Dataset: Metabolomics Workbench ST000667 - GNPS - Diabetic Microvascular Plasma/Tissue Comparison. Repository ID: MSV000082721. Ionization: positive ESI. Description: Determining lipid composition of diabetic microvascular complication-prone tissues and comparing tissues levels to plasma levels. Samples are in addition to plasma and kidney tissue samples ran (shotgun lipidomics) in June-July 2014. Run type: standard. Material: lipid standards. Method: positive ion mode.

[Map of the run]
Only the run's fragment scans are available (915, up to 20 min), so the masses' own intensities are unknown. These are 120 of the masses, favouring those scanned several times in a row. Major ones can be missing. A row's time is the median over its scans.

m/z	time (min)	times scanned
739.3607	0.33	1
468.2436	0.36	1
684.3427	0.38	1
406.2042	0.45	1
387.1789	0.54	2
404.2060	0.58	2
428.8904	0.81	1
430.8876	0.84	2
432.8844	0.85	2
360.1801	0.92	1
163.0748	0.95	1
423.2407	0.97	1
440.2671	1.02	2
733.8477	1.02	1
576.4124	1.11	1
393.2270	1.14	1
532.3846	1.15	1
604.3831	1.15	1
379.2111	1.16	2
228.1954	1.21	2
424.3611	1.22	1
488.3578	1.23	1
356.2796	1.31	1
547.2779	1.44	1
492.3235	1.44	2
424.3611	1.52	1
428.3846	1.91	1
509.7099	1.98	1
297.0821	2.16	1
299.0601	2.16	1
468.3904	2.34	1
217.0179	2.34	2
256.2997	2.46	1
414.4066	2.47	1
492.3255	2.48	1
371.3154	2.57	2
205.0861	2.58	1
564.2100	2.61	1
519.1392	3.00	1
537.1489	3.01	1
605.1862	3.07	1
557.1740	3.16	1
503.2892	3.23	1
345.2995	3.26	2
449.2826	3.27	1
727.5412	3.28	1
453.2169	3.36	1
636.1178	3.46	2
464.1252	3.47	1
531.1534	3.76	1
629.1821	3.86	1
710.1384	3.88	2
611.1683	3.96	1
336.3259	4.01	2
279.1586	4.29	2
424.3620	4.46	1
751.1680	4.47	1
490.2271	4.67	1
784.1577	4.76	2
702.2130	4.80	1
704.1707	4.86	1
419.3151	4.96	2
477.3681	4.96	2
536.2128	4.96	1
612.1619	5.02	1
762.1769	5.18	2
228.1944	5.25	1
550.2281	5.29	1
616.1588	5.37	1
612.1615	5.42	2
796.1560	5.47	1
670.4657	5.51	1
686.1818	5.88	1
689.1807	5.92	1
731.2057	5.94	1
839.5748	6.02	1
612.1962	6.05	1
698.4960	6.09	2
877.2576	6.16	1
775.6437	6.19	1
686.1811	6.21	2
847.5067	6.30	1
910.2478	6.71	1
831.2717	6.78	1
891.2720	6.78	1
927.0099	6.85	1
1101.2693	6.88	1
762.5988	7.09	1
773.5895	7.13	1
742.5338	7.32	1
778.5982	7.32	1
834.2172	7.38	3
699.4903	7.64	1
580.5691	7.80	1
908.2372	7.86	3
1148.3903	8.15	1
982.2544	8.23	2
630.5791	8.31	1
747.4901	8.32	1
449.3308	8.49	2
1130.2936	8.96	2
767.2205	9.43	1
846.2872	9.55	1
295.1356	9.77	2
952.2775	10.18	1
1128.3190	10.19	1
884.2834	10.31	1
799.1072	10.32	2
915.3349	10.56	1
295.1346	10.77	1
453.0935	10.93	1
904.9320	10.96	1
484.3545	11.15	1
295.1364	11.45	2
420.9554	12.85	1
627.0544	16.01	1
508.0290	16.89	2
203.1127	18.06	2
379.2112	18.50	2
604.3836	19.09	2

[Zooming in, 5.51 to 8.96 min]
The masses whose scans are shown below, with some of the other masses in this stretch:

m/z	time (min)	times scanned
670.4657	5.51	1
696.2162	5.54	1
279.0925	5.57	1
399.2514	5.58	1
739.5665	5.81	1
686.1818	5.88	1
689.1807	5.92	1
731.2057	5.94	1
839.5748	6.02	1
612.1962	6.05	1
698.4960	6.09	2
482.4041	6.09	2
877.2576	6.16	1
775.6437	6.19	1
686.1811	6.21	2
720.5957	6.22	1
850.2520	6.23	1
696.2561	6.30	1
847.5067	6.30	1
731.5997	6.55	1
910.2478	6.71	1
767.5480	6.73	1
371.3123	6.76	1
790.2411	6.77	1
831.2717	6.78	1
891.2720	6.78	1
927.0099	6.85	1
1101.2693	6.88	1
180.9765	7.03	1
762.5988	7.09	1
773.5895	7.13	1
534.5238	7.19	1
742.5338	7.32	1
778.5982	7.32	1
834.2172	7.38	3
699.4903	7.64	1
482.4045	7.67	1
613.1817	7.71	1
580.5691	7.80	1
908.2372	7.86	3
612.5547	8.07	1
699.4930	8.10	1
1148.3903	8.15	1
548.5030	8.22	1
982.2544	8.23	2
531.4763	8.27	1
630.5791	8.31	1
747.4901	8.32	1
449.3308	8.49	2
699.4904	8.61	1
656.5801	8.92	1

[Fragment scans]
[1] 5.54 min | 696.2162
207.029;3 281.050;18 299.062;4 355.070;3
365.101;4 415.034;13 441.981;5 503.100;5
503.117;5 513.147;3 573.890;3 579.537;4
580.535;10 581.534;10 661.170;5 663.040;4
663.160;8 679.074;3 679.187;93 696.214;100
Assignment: Neutral losses: NH3 to 679.187. Tentative formulas, best first: C31H38NO17+ 0.27; C37H34N3O11+ 0.13. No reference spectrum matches.

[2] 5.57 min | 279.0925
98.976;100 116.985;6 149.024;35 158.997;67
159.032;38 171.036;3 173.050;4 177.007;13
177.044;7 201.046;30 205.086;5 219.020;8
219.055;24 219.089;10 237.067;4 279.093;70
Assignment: Composition C18H16OP+; not identified further. Much of the strong signal is not assigned to this ion.

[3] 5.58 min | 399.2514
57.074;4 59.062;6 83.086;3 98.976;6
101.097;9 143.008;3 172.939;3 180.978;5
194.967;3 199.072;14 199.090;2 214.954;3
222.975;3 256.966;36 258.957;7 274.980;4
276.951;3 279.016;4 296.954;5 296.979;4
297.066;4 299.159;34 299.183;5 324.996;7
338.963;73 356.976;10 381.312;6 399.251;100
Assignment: Composition C18H40O7P+; not identified further.

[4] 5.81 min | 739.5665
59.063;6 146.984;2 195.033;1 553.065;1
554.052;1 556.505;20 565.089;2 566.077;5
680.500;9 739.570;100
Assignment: Ion C40H81N2NaO6P+, likely [M+Na]+ of C40H81N2O6P; structure open.
Peak assignments: m/z 146.984 C4H4O4P+; m/z 680.500 C37H72NNaO6P+ (loss of C3H9N); m/z 739.570 C40H81N2NaO6P+ (precursor)

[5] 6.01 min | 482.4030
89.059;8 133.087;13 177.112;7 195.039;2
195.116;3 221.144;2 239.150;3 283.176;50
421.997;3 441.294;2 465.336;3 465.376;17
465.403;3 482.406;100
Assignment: Ion C25H56NO7+, likely [M+NH4]+ of C25H52O7; structure open. Class: Organooxygen compounds.
Structure candidates for C25H52O7 [M+NH4]+, most likely first: CCCCCCCCCCCCCOCCOCCOCCOCCOCCOCCO 20%; CCCCCCCCCCCC(C)OCCOCCOCCOCCOCCOCCO (in silico) 10%; not listed 70%
Peak assignments: m/z 283.176 C12H27O7+; m/z 465.376 C25H53O7+ (loss of NH3); m/z 482.406 C25H56NO7+ (precursor)

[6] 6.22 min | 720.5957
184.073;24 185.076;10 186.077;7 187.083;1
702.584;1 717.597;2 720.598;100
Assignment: Tentative formulas, best first: C39H83N3O6P+ 0.20. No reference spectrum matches.

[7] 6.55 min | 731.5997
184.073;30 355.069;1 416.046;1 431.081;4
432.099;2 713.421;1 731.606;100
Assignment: Ion formula probably C41H84N2O6P+.
Peak assignments: m/z 184.073 C5H15NO4P+; m/z 731.606 C41H84N2O6P+ (precursor)

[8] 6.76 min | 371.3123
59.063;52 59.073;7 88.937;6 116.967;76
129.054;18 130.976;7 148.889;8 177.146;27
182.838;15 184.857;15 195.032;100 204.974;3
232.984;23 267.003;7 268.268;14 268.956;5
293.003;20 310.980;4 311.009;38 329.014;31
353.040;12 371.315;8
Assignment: Ion formula probably C22H43O4+. This spectrum alone may not be enough to confirm it. Much of the strong signal is not assigned to this ion.

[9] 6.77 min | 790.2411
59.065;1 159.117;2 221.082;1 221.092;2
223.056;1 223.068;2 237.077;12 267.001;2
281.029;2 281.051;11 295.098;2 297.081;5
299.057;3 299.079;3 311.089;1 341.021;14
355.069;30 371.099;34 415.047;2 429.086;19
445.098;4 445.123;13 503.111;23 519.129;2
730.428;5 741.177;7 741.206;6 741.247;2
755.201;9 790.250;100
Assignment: Neutral losses: H2O + NH3 to 755.201. Fragments with one fitting formula: 159.117 C12H15+. No formula scored well. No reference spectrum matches.

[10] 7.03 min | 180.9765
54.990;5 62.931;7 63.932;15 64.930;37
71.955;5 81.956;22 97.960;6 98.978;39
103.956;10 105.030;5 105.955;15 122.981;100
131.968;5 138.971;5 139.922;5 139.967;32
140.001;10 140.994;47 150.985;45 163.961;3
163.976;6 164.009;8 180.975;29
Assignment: Likely inorganic or metal-containing ion.

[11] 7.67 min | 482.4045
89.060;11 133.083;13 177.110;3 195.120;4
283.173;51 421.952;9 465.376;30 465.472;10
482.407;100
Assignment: Ion C25H56NO7+, likely [M+NH4]+ of C25H52O7; structure open. Class: Organooxygen compounds.
Structure candidates for C25H52O7 [M+NH4]+, most likely first: CCCCCCCCCCCCCOCCOCCOCCOCCOCCOCCO 20%; CCCCCCCCCCCC(C)OCCOCCOCCOCCOCCOCCO (in silico) 10%; not listed 70%
Peak assignments: m/z 283.173 C12H27O7+; m/z 465.376 C25H53O7+ (loss of NH3); m/z 482.407 C25H56NO7+ (precursor)

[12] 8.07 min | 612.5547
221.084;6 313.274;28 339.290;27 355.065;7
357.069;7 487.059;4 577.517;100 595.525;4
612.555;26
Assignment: Level 3: DG 16:0_18:1 | C37H70O5 | [M+NH4]+.
Peak assignments: m/z 313.274 C19H37O3+; m/z 339.290 C21H39O3+; m/z 577.517 C37H69O4+ (loss of H2O + NH3); m/z 595.525 C37H71O5+ (loss of NH3); m/z 612.555 C37H74NO5+ (precursor)

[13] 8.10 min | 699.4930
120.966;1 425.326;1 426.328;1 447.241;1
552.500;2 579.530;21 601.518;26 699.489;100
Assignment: Ion C37H73NaO8P+, likely [M+Na]+ of C37H73O8P; structure open. Class: Glycerophospholipids.
Peak assignments: m/z 579.530 C35H72NaO4+; m/z 601.518 C37H70NaO4+ (loss of H3PO4); m/z 699.489 C37H73NaO8P+ (precursor)

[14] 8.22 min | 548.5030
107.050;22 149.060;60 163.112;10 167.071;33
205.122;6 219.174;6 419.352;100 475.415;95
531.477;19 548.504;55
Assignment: Composition C35H66NO3+; not identified further. Class: Fatty Acyls.
Peak assignments: m/z 107.050 C7H7O+; m/z 149.060 C9H9O2+; m/z 163.112 C11H15O+; m/z 167.071 C9H11O3+; m/z 205.122 C13H17O2+; m/z 219.174 C15H23O+; m/z 419.352 C27H47O3+; m/z 475.415 C31H55O3+ (loss of C4H11N); m/z 531.477 C35H63O3+ (loss of NH3); m/z 548.504 C35H66NO3+ (precursor)

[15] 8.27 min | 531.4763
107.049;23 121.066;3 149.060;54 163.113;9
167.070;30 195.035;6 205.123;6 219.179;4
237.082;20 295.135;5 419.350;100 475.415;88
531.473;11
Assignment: [M+H]+ of C35H62O3; probably Irganox 1076, CCCCCCCCCCCCCCCCCCOC(=O)CCc1cc(C(C)(C)C)c(O)c(C(C)(C)C)c1 or a near isomer. Class: Fatty Acyls.
Peak assignments: m/z 107.049 C7H7O+; m/z 149.060 C9H9O2+; m/z 167.070 C9H11O3+; m/z 205.123 C13H17O2+; m/z 419.350 C27H47O3+; m/z 475.415 C31H55O3+ (loss of C4H8); m/z 531.473 C35H63O3+ (precursor)

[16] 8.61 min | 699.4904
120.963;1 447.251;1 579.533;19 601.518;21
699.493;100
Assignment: Ion C37H73NaO8P+, likely [M+Na]+ of C37H73O8P; structure open. Class: Glycerophospholipids.
Peak assignments: m/z 447.251 C22H40O7P+; m/z 579.533 C35H72NaO4+; m/z 601.518 C37H70NaO4+ (loss of H3PO4); m/z 699.493 C37H73NaO8P+ (precursor)

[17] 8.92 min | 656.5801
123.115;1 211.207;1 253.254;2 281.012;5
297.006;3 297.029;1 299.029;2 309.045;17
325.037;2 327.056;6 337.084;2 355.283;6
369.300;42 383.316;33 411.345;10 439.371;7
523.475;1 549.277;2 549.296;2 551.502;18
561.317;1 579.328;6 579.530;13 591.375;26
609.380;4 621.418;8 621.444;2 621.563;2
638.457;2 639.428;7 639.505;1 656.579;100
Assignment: [M+NH4]+ of TG 36:0, C39H74O6 (rule-based lipid annotation). Only the total of carbons and double bonds is known.
Peak assignments: m/z 355.283 C21H39O4+; m/z 369.300 C22H41O4+; m/z 383.316 C23H43O4+; m/z 411.345 C25H47O4+; m/z 551.502 C35H67O4+; m/z 579.530 C37H71O4+ (loss of C2H7NO2); m/z 656.579 C39H78NO6+ (precursor)

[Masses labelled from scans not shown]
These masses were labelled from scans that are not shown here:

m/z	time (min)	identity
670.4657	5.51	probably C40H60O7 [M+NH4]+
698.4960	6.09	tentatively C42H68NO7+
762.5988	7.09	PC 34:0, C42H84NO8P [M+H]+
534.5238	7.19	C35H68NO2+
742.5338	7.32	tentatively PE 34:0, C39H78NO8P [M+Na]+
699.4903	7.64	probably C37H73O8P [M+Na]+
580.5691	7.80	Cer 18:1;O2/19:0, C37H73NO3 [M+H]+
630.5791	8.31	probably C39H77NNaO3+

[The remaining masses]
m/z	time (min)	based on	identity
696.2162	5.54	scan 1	unknown
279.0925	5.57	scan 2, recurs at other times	probably C18H16OP+ (the spectrum may be mixed) (perhaps background, or a peak's tail)
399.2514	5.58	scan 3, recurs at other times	probably C18H40O7P+ (perhaps background, or a peak's tail)
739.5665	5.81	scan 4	probably C40H81N2O6P [M+Na]+
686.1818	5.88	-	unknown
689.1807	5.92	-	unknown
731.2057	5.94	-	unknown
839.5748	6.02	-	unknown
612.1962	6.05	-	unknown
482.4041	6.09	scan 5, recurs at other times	probably C25H52O7 [M+NH4]+ (perhaps background, or a peak's tail)
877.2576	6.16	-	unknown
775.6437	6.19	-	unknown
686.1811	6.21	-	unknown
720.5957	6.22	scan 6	unknown
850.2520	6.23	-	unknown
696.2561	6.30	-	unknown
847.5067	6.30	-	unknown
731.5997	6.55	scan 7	tentatively C41H84N2O6P+
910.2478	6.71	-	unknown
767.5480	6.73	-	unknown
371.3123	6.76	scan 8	tentatively C22H43O4+ (the spectrum may be mixed)
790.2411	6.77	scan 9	unknown
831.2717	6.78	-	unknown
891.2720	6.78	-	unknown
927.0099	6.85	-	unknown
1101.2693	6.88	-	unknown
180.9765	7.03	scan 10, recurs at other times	probably an inorganic or metal-containing ion (perhaps background, or a peak's tail)
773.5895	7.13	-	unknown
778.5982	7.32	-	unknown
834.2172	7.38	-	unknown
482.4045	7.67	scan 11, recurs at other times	probably C25H52O7 [M+NH4]+ (perhaps background, or a peak's tail)
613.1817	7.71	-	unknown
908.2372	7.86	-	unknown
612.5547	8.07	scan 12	DG 16:0_18:1, C37H70O5 [M+NH4]+
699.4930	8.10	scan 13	probably C37H73O8P [M+Na]+
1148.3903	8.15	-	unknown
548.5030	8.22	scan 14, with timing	probably [M+NH4]+ of the molecule that gives 531.4763 (likely Irganox 1076 or an isomer), usually a lab contaminant
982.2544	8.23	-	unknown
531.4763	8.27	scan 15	likely Irganox 1076 or an isomer, C35H62O3 [M+H]+, usually a lab contaminant
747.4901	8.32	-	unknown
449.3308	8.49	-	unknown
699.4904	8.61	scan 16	probably C37H73O8P [M+Na]+
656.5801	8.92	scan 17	TG 36:0, C39H74O6 [M+NH4]+

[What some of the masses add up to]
- At 8.27 min, 2 masses probably come from one molecule, likely Irganox 1076 or an isomer (C35H62O3), usually a lab contaminant: 531.4763 [M+H]+ and 548.5030 [M+NH4]+.